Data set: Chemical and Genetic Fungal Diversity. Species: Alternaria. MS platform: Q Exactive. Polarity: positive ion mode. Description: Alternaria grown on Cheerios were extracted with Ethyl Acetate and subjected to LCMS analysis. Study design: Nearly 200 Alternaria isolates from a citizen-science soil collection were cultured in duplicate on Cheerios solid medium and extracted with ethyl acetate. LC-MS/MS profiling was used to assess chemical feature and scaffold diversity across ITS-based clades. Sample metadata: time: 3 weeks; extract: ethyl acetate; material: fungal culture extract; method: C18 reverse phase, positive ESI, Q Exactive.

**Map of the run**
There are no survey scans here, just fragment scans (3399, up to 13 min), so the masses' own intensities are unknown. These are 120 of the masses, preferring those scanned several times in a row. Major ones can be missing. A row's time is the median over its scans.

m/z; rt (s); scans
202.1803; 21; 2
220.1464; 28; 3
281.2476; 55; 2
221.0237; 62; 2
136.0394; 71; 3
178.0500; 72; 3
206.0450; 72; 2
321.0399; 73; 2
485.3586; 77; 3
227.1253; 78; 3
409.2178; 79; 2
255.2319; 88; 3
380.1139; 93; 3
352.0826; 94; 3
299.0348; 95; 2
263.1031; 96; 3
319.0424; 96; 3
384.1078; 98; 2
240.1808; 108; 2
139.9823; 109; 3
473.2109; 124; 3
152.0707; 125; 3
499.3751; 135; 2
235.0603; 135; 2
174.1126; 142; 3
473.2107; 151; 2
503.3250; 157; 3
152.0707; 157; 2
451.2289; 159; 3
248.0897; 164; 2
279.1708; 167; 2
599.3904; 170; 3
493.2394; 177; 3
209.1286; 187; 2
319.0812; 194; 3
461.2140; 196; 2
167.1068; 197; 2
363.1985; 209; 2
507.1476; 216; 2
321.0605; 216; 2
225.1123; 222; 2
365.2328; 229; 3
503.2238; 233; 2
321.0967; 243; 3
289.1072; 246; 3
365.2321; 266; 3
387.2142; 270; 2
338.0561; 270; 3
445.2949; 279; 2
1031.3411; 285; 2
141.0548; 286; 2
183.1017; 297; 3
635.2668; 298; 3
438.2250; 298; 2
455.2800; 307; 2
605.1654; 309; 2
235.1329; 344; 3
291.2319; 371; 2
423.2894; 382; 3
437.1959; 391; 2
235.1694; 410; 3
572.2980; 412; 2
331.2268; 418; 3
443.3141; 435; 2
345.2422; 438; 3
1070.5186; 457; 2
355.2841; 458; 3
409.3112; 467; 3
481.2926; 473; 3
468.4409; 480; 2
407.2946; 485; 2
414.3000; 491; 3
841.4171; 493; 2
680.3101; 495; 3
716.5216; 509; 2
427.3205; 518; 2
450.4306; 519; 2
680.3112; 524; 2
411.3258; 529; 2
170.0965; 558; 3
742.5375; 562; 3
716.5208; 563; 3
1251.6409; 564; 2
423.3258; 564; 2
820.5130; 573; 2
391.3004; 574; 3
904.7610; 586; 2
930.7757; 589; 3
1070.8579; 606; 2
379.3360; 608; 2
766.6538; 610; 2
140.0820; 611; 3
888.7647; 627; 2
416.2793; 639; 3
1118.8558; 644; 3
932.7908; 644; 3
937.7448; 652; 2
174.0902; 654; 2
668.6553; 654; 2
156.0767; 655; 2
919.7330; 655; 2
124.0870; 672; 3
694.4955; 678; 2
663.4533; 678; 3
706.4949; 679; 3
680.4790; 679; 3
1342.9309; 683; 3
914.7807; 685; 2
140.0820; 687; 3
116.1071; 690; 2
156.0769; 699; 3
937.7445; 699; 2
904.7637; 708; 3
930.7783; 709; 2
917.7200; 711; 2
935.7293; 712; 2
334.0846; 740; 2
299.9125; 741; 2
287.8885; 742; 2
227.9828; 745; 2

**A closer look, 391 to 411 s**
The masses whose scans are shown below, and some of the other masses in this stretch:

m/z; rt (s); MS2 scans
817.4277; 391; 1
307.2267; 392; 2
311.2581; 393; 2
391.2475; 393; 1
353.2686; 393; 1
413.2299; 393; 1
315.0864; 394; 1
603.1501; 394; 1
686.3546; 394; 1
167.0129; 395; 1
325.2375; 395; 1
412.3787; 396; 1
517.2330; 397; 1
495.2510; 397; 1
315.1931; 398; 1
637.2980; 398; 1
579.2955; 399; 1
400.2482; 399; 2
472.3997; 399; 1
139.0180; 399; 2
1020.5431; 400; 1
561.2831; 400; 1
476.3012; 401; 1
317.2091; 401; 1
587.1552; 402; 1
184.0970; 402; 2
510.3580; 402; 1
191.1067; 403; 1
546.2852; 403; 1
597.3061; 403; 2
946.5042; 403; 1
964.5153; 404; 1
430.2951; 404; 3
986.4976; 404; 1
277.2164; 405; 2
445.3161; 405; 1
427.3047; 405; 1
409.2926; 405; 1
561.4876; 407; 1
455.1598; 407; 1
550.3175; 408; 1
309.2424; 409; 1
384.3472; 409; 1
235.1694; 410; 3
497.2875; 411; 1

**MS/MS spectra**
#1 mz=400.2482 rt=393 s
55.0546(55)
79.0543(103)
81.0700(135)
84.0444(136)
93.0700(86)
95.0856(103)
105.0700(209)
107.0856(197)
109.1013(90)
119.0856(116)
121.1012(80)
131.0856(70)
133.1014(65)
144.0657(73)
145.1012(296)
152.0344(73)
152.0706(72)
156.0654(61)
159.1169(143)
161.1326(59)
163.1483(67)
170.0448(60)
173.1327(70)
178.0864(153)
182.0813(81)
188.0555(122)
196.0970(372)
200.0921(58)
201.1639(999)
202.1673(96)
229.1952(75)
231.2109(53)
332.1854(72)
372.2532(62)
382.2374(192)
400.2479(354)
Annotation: Formula C24H33NO4, ion [M+H]+. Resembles Altersetin (O=C1C(=C(O)C2(C)C(C=CC=CC)C=CC3CC(C)CCC32)C(O)=NC1C(C)O) but not peak for peak; possibly an isomer. Ambiguous: CC=CC=CC1C=CC2CC(C)CCC2C1(C)C(=O)c1c(O)[nH]c(C(C)O)c1O fits too. Compound class: Pyrrolines.
Fragment ions:
- 79.0543 C6H7+
- 81.0700 C6H9+
- 84.0444 C4H6NO+
- 93.0700 C7H9+
- 95.0856 C7H11+
- 105.0700 C8H9+
- 107.0856 C8H11+
- 109.1013 C8H13+
- 119.0856 C9H11+
- 121.1012 C9H13+
- 131.0856 C10H11+
- 133.1014 C10H13+
- 145.1012 C11H13+
- 152.0344 C7H6NO3+
- 152.0706 C8H10NO2+
- 156.0654 C7H10NO3+
- 159.1169 C12H15+
- 161.1326 C12H17+
- 163.1483 C12H19+
- 170.0448 C7H8NO4+
- 173.1327 C13H17+
- 178.0864 C10H12NO2+
- 182.0813 C9H12NO3+
- 196.0970 C10H14NO3+
- 201.1639 C15H21+
- 332.1854 C19H26NO4+
- 382.2374 C24H32NO3+
- 400.2479 precursor

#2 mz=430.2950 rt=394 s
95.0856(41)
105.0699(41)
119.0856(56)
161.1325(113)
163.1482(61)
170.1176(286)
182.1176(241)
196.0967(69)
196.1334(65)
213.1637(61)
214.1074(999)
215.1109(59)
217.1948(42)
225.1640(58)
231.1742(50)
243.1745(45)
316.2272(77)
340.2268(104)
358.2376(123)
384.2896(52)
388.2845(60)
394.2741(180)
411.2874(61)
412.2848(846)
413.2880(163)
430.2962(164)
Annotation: [M+H]+ of C26H39NO4; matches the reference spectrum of CCC(C)c1c(O)c(C(=O)C2C3C(C)CC(C)CC3C=CC2C2(C)OC2C)c(O)n1C.
Fragment ions:
- 95.0856 C7H11+
- 105.0699 C8H9+
- 119.0856 C9H11+
- 161.1325 C12H17+
- 163.1482 C12H19+
- 170.1176 C9H16NO2+ (*c1c(O)c(C(C)CC)n(C)c1O)
- 182.1176 C10H16NO2+
- 196.0967 C10H14NO3+ (*C(=O)c1c(O)c(C(C)CC)n(C)c1O)
- 196.1334 C11H18NO2+
- 213.1637 C16H21+
- 214.1074 C10H16NO4+
- 217.1948 C16H25+
- 225.1640 C17H21+
- 231.1742 C16H23O+
- 243.1745 C17H23O+
- 316.2272 C20H30NO2+
- 340.2268 C22H30NO2+
- 358.2376 C22H32NO3+ (*C1C=CC2CC(C)CC(C)C2C1C(=O)c1c(O)c(C(C)CC)n(C)c1O)
- 384.2896 C25H38NO2+
- 388.2845 C24H38NO3+
- 394.2741 C26H36NO2+
- 412.2848 C26H38NO3+
- 430.2962 precursor

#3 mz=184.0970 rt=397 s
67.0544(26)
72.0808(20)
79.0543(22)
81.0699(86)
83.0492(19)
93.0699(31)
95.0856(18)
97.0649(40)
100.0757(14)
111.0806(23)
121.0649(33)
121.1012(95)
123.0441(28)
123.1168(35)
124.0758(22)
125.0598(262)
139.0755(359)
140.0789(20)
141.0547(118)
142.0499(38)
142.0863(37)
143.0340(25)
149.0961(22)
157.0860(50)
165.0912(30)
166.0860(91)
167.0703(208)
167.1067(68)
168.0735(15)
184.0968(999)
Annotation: C9H14NO3+; most likely C9H13NO3 as [M+H]+. No structure assigned. Estimated probability 0.93.
Fragment ions:
- 67.0544 C5H7+
- 72.0808 C4H10N+
- 79.0543 C6H7+
- 81.0699 C6H9+
- 83.0492 C5H7O+
- 93.0699 C7H9+
- 95.0856 C7H11+
- 97.0649 C6H9O+
- 100.0757 C5H10NO+
- 111.0806 C7H11O+
- 121.0649 C8H9O+
- 123.0441 C7H7O2+
- 124.0758 C7H10NO+
- 125.0598 C7H9O2+
- 139.0755 C8H11O2+
- 141.0547 C7H9O3+
- 142.0499 C6H8NO3+
- 142.0863 C7H12NO2+
- 157.0860 C8H13O3+
- 166.0860 C9H12NO2+
- 167.0703 C9H11O3+
- 184.0968 precursor
Structure candidates for C9H13NO3 [M+H]+, most likely first:
- 3-Aipta, CC(=O)C1=C(O)C(C(C)C)NC1=O (20%)
- none of these (80%)

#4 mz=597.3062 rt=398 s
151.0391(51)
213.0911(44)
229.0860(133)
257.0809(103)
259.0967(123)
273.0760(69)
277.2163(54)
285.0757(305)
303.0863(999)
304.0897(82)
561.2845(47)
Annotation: Composition C34H45O9+; not identified further. Estimated probability 0.95.
Fragment ions:
- 151.0391 C8H7O3+
- 213.0911 C14H13O2+
- 229.0860 C14H13O3+
- 257.0809 C15H13O4+
- 259.0967 C15H15O4+
- 273.0760 C15H13O5+
- 277.2163 C18H29O2+
- 285.0757 C16H13O5+
- 303.0863 C16H15O6+
- 561.2845 C34H41O7+

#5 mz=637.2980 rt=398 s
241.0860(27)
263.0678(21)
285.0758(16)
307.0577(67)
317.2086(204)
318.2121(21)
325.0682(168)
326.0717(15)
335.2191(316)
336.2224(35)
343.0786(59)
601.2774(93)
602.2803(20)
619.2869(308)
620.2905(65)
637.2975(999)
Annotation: C34H46NaO10+; most likely C34H46O10 as [M+Na]+. No structure assigned. Estimated probability 0.95.
Fragment ions:
- 241.0860 C15H13O3+
- 263.0678 C15H12NaO3+
- 285.0758 C16H13O5+
- 307.0577 C16H12NaO5+
- 317.2086 C18H30NaO3+
- 325.0682 C16H14NaO6+
- 335.2191 C18H32NaO4+
- 343.0786 C16H16NaO7+
- 619.2869 C34H44NaO9+
- 637.2975 precursor

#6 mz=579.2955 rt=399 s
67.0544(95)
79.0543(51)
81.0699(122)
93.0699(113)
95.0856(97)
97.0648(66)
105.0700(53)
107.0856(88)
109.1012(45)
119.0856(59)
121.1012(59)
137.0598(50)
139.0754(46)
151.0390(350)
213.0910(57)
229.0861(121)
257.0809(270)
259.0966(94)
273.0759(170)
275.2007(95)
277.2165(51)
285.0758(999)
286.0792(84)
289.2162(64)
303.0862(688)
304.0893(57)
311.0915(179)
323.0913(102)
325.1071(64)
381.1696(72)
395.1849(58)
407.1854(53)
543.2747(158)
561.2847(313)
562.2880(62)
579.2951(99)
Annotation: Composition C34H43O8+; not identified further. Estimated probability 0.99.
Fragment ions:
- 67.0544 C5H7+
- 79.0543 C6H7+
- 81.0699 C6H9+
- 93.0699 C7H9+
- 95.0856 C7H11+
- 97.0648 C6H9O+
- 105.0700 C8H9+
- 107.0856 C8H11+
- 109.1012 C8H13+
- 119.0856 C9H11+
- 121.1012 C9H13+
- 137.0598 C8H9O2+
- 139.0754 C8H11O2+
- 151.0390 C8H7O3+
- 213.0910 C14H13O2+
- 229.0861 C14H13O3+
- 257.0809 C15H13O4+
- 259.0966 C15H15O4+
- 273.0759 C15H13O5+
- 275.2007 C18H27O2+
- 277.2165 C18H29O2+
- 285.0758 C16H13O5+
- 289.2162 C19H29O2+
- 303.0862 C16H15O6+
- 311.0915 C18H15O5+
- 323.0913 C19H15O5+
- 325.1071 C19H17O5+
- 381.1696 C23H25O5+
- 395.1849 C24H27O5+
- 407.1854 C25H27O5+
- 543.2747 C34H39O6+
- 561.2847 C34H41O7+
- 579.2951 precursor

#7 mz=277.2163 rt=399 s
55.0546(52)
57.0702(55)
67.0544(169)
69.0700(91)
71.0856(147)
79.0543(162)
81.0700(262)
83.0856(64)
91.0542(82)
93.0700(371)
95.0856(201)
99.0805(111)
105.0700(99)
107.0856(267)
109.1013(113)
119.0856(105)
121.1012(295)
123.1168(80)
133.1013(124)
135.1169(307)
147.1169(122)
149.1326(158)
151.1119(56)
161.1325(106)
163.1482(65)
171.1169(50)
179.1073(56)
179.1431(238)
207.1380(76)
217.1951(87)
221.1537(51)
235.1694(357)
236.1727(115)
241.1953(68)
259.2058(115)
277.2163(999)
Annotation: Composition C18H29O2+; not identified further. Estimated probability 1.00.
Fragment ions:
- 55.0546 C4H7+
- 57.0702 C4H9+
- 67.0544 C5H7+
- 69.0700 C5H9+
- 71.0856 C5H11+
- 79.0543 C6H7+
- 81.0700 C6H9+
- 83.0856 C6H11+
- 91.0542 C7H7+
- 93.0700 C7H9+
- 95.0856 C7H11+
- 99.0805 C6H11O+
- 105.0700 C8H9+
- 107.0856 C8H11+
- 109.1013 C8H13+
- 119.0856 C9H11+
- 121.1012 C9H13+
- 123.1168 C9H15+
- 133.1013 C10H13+
- 135.1169 C10H15+
- 147.1169 C11H15+
- 149.1326 C11H17+
- 151.1119 C10H15O+
- 161.1325 C12H17+
- 163.1482 C12H19+
- 179.1073 C11H15O2+
- 179.1431 C12H19O+
- 207.1380 C13H19O2+
- 217.1951 C16H25+
- 221.1537 C14H21O2+
- 235.1694 C15H23O2+
- 241.1953 C18H25+
- 259.2058 C18H27O+
- 277.2163 precursor

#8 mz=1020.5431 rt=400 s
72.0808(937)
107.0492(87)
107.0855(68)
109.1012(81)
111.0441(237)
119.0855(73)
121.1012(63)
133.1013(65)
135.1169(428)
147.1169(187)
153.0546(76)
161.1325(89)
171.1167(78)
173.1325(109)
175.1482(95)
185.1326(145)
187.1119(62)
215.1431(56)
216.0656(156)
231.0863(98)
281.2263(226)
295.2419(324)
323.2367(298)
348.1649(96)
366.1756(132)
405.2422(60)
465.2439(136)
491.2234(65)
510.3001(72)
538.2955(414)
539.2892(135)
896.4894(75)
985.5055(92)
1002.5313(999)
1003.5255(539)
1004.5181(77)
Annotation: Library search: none. No formula scored well. Mass differences fit H2O to 1002.5313. By mass alone: 173.1325 C13H17+, 171.1167 C13H15+, 161.1325 C12H17+, 153.0546 C8H9O3+, 147.1169 C11H15+, 135.1169 C10H15+, 133.1013 C10H13+, 121.1012 C9H13+, 119.0855 C9H11+, 111.0441 C6H7O2+, 109.1012 C8H13+, 107.0855 C8H11+, 107.0492 C7H7O+, 72.0808 C4H10N+.

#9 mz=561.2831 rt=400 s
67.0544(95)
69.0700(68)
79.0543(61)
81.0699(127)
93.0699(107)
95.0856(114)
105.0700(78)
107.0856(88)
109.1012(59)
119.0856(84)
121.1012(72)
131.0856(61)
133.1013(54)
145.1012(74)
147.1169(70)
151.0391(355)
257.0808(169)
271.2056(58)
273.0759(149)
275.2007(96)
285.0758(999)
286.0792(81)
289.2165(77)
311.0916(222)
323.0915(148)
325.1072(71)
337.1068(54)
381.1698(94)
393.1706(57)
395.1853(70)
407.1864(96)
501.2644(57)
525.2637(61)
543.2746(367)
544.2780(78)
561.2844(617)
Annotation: Ion formula probably C34H41O7+. Another ion of the same compound would help confirm this. Estimated probability 0.61.
Fragment ions:
- 67.0544 C5H7+
- 69.0700 C5H9+
- 79.0543 C6H7+
- 81.0699 C6H9+
- 93.0699 C7H9+
- 95.0856 C7H11+
- 105.0700 C8H9+
- 107.0856 C8H11+
- 109.1012 C8H13+
- 119.0856 C9H11+
- 121.1012 C9H13+
- 131.0856 C10H11+
- 133.1013 C10H13+
- 145.1012 C11H13+
- 147.1169 C11H15+
- 151.0391 C8H7O3+
- 257.0808 C15H13O4+
- 271.2056 C19H27O+
- 273.0759 C15H13O5+
- 275.2007 C18H27O2+
- 285.0758 C16H13O5+
- 289.2165 C19H29O2+
- 311.0916 C18H15O5+
- 323.0915 C19H15O5+
- 325.1072 C19H17O5+
- 337.1068 C20H17O5+
- 381.1698 C23H25O5+
- 393.1706 C24H25O5+
- 395.1853 C24H27O5+
- 407.1864 C25H27O5+
- 501.2644 C32H37O5+
- 525.2637 C34H37O5+
- 543.2746 C34H39O6+
- 561.2844 precursor

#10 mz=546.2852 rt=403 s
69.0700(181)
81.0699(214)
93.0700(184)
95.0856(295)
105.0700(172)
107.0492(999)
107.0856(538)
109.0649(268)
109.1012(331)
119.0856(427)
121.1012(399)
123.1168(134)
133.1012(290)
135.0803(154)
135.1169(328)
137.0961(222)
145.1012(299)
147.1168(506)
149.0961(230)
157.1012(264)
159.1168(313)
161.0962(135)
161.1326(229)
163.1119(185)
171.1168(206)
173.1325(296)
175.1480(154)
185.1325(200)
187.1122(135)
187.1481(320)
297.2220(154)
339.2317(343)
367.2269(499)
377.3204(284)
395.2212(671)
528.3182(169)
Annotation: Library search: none. Formula candidates: C33H40NO6+ 0.79. If C33H40NO6+: assigned product ions: 395.2212 C25H31O4+, 367.2269 C24H31O3+, 339.2317 C23H31O2+, 297.2220 C21H29O+, 187.1481 C14H19+, 187.1122 C13H15O+, 185.1325 C14H17+, 175.1480 C13H19+, 173.1325 C13H17+, 171.1168 C13H15+, 163.1119 C11H15O+, 161.1326 C12H17+, 161.0962 C11H13O+, 159.1168 C12H15+, 157.1012 C12H13+, 149.0961 C10H13O+, 147.1168 C11H15+, 145.1012 C11H13+, 137.0961 C9H13O+, 135.1169 C10H15+, 135.0803 C9H11O+, 133.1012 C10H13+, 123.1168 C9H15+, 121.1012 C9H13+, 119.0856 C9H11+, 109.1012 C8H13+, 109.0649 C7H9O+, 107.0856 C8H11+, 107.0492 C7H7O+, 105.0700 C8H9+, 95.0856 C7H11+, 93.0700 C7H9+, 81.0699 C6H9+, 69.0700 C5H9+.

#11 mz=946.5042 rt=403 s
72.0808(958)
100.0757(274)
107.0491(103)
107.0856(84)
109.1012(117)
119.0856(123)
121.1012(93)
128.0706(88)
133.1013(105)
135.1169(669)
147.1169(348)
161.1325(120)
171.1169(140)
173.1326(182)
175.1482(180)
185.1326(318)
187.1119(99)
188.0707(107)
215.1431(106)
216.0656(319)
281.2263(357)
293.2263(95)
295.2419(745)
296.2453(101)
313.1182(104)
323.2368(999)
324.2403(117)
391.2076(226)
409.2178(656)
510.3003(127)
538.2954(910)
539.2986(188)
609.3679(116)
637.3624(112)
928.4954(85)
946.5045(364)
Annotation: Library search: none. No formula scored well. By mass alone: 173.1326 C13H17+, 171.1169 C13H15+, 161.1325 C12H17+, 147.1169 C11H15+, 135.1169 C10H15+, 133.1013 C10H13+, 128.0706 C6H10NO2+, 121.1012 C9H13+, 119.0856 C9H11+, 109.1012 C8H13+, 107.0856 C8H11+, 107.0491 C7H7O+, 100.0757 C5H10NO+, 72.0808 C4H10N+.

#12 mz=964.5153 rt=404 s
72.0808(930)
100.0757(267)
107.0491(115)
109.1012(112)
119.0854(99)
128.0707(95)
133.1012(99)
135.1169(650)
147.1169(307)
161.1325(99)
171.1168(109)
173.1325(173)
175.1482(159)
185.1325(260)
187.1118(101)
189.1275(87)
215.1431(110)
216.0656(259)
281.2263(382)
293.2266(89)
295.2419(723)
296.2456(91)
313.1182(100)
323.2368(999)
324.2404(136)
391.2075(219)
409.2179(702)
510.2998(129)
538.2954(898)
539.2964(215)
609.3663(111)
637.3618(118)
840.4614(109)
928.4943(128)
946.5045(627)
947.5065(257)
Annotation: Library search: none. No formula scored well. Mass differences fit H2O to 946.5045, 2 H2O to 928.4943. By mass alone: 173.1325 C13H17+, 171.1168 C13H15+, 161.1325 C12H17+, 147.1169 C11H15+, 135.1169 C10H15+, 133.1012 C10H13+, 128.0707 C6H10NO2+, 119.0854 C9H11+, 109.1012 C8H13+, 107.0491 C7H7O+, 100.0757 C5H10NO+, 72.0808 C4H10N+.

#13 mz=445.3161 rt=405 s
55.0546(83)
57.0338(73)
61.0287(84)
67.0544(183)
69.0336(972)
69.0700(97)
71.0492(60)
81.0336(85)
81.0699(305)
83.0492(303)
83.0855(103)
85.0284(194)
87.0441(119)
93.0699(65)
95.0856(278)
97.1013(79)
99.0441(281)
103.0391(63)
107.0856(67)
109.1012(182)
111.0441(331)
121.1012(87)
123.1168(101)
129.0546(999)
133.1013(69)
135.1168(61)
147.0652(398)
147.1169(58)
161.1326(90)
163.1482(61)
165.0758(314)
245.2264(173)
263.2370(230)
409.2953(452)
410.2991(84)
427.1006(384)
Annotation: Tentatively the lipid FA 18:2 ester of mannitol (C24H44O7, [M+H]+). Estimated probability 0.51.
Fragment ions:
- 55.0546 C4H7+
- 57.0338 C3H5O+
- 61.0287 C2H5O2+
- 67.0544 C5H7+
- 69.0336 C4H5O+
- 69.0700 C5H9+
- 71.0492 C4H7O+
- 81.0336 C5H5O+
- 81.0699 C6H9+
- 83.0492 C5H7O+
- 83.0855 C6H11+
- 85.0284 C4H5O2+
- 87.0441 C4H7O2+
- 93.0699 C7H9+
- 95.0856 C7H11+
- 97.1013 C7H13+
- 99.0441 C5H7O2+
- 103.0391 C4H7O3+
- 107.0856 C8H11+
- 109.1012 C8H13+
- 111.0441 C6H7O2+
- 121.1012 C9H13+
- 123.1168 C9H15+
- 129.0546 C6H9O3+
- 133.1013 C10H13+
- 135.1168 C10H15+
- 147.0652 C6H11O4+
- 147.1169 C11H15+
- 161.1326 C12H17+
- 163.1482 C12H19+
- 165.0758 C6H13O5+
- 263.2370 C18H31O+
- 409.2953 C24H41O5+

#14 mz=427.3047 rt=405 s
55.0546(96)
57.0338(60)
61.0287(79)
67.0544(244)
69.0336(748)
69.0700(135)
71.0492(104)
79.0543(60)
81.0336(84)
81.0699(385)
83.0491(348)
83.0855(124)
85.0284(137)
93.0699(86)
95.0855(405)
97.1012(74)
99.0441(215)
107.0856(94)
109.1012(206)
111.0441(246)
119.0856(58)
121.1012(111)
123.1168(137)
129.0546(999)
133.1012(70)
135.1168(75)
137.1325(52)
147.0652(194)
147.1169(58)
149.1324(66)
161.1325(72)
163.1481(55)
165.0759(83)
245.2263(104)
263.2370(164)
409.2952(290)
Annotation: Elutes with scan 13, and the two masses fit one molecule, C24H44O7, as [M+H]+ there and [M+H-H2O]+ here. The ion is then C24H43O6+.
Fragment ions:
- 55.0546 C4H7+
- 57.0338 C3H5O+
- 61.0287 C2H5O2+
- 67.0544 C5H7+
- 69.0336 C4H5O+
- 69.0700 C5H9+
- 71.0492 C4H7O+
- 79.0543 C6H7+
- 81.0336 C5H5O+
- 81.0699 C6H9+
- 83.0491 C5H7O+
- 83.0855 C6H11+
- 85.0284 C4H5O2+
- 93.0699 C7H9+
- 95.0855 C7H11+
- 97.1012 C7H13+
- 99.0441 C5H7O2+
- 107.0856 C8H11+
- 109.1012 C8H13+
- 111.0441 C6H7O2+
- 119.0856 C9H11+
- 121.1012 C9H13+
- 123.1168 C9H15+
- 129.0546 C6H9O3+
- 133.1012 C10H13+
- 135.1168 C10H15+
- 137.1325 C10H17+
- 147.0652 C6H11O4+
- 147.1169 C11H15+
- 149.1324 C11H17+
- 161.1325 C12H17+
- 163.1481 C12H19+
- 165.0759 C6H13O5+
- 245.2263 C18H29+
- 263.2370 C18H31O+
- 409.2952 C24H41O5+
Structure candidates for C24H42O6 [M+H]+, most likely first:
- CCCCCC=CCC=CCCCCCCCC(=O)OCC(O)C1OCC(O)C1O (20%)
- CCCCCC=CCC=CCCCCCCCC(=O)OC(CO)C1OCC(O)C1O (4%)
- CCCCCCC(O)CC=CCCCCCCCC(=O)OC1COC2C(O)COC12 (4%)
- none of these (72%)

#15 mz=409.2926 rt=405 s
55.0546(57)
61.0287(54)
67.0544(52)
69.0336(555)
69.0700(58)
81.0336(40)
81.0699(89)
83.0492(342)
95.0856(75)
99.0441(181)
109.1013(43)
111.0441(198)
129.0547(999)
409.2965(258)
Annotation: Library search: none. Formula candidates: C22H42NaO5+ 0.10. By mass alone: 129.0547 C6H9O3+, 111.0441 C6H7O2+, 99.0441 C5H7O2+, 95.0856 C7H11+, 83.0492 C5H7O+, 81.0699 C6H9+, 69.0700 C5H9+, 69.0336 C4H5O+, 67.0544 C5H7+, 61.0287 C2H5O2+, 55.0546 C4H7+.

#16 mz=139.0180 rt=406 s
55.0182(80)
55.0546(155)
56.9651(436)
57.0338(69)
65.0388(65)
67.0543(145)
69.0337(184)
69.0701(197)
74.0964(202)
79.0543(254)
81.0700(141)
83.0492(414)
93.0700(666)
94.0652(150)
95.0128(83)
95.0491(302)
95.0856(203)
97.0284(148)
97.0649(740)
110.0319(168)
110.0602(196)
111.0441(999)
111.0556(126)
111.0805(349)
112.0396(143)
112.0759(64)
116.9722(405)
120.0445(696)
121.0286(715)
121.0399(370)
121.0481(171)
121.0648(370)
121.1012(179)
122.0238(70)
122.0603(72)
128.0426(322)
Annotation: Probably not a sample metabolite as such: calcium adduct ion, CaC4H7N2O+. This scan alone may not settle the call. Estimated probability 0.77.

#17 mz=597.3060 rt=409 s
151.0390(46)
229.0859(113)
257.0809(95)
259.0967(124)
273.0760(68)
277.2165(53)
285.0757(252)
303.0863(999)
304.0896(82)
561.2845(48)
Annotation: Composition C34H45O9+; not identified further. Estimated probability 0.95.
Fragment ions:
- 151.0390 C8H7O3+
- 229.0859 C14H13O3+
- 257.0809 C15H13O4+
- 259.0967 C15H15O4+
- 273.0760 C15H13O5+
- 277.2165 C18H29O2+
- 285.0757 C16H13O5+
- 303.0863 C16H15O6+
- 561.2845 C34H41O7+

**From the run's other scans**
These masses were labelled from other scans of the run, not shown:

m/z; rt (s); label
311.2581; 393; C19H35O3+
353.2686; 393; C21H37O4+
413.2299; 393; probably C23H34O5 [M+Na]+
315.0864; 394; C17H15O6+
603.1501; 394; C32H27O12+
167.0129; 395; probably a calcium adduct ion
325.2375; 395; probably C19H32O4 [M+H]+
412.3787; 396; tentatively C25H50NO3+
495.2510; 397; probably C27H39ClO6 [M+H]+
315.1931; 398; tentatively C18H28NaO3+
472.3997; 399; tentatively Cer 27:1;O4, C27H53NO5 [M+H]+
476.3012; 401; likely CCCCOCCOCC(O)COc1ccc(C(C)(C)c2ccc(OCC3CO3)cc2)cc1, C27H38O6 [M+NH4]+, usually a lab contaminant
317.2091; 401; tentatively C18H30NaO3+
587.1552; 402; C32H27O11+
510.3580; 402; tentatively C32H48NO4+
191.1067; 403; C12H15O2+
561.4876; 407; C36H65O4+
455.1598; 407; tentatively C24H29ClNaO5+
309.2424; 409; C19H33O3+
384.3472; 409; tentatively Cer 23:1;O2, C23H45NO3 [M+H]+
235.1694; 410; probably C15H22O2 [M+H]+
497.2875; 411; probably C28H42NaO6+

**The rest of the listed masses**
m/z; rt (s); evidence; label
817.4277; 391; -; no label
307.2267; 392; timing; probably [M+H-H2O]+ of the molecule that gives 325.2375 (C19H32O4)
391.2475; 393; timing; probably [M+H]+ of the molecule that gives 413.2299 (C23H34O5)
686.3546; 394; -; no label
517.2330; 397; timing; probably [M+Na]+ of the molecule that gives 495.2510 (C27H39ClO6)
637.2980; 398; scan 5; probably C34H46O10 [M+Na]+
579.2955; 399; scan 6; C34H43O8+
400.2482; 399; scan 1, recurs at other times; tentatively Altersetin or an isomer, C24H33NO4 [M+H]+ (perhaps background, or a peak's tail)
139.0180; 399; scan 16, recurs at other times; probably a calcium adduct ion (perhaps background, or a peak's tail)
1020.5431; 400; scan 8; no label
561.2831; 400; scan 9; tentatively C34H41O7+
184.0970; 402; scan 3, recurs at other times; probably C9H13NO3 [M+H]+ (perhaps background, or a peak's tail)
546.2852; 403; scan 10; no label
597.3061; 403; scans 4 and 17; C34H45O9+
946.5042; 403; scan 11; no label
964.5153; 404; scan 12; no label
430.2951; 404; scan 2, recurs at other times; putatively CCC(C)c1c(O)c(C(=O)C2C3C(C)CC(C)CC3C=CC2C2(C)OC2C)c(O)n1C, C26H39NO4 [M+H]+ (perhaps background, or a peak's tail)
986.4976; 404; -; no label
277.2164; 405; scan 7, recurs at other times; C18H29O2+ (perhaps background, or a peak's tail)
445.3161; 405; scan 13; tentatively FA 18:2 ester of mannitol, C24H44O7 [M+H]+
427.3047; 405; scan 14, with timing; probably [M+H-H2O]+ of the molecule that gives 445.3161 (tentatively FA 18:2 ester of mannitol)
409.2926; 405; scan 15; no label
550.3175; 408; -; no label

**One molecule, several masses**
- At 393 s, 2 masses probably come from one molecule, C23H34O5: 413.2299 [M+Na]+ and 391.2475 [M+H]+.
- At 395 s, 2 masses probably come from one molecule, C19H32O4: 325.2375 [M+H]+ and 307.2267 [M+H-H2O]+.
- At 397 s, 2 masses probably come from one molecule, C27H39ClO6: 495.2510 [M+H]+ and 517.2330 [M+Na]+.
- At 405 s, 2 masses probably come from one molecule, tentatively FA 18:2 ester of mannitol (C24H44O7): 445.3161 [M+H]+ and 427.3047 [M+H-H2O]+.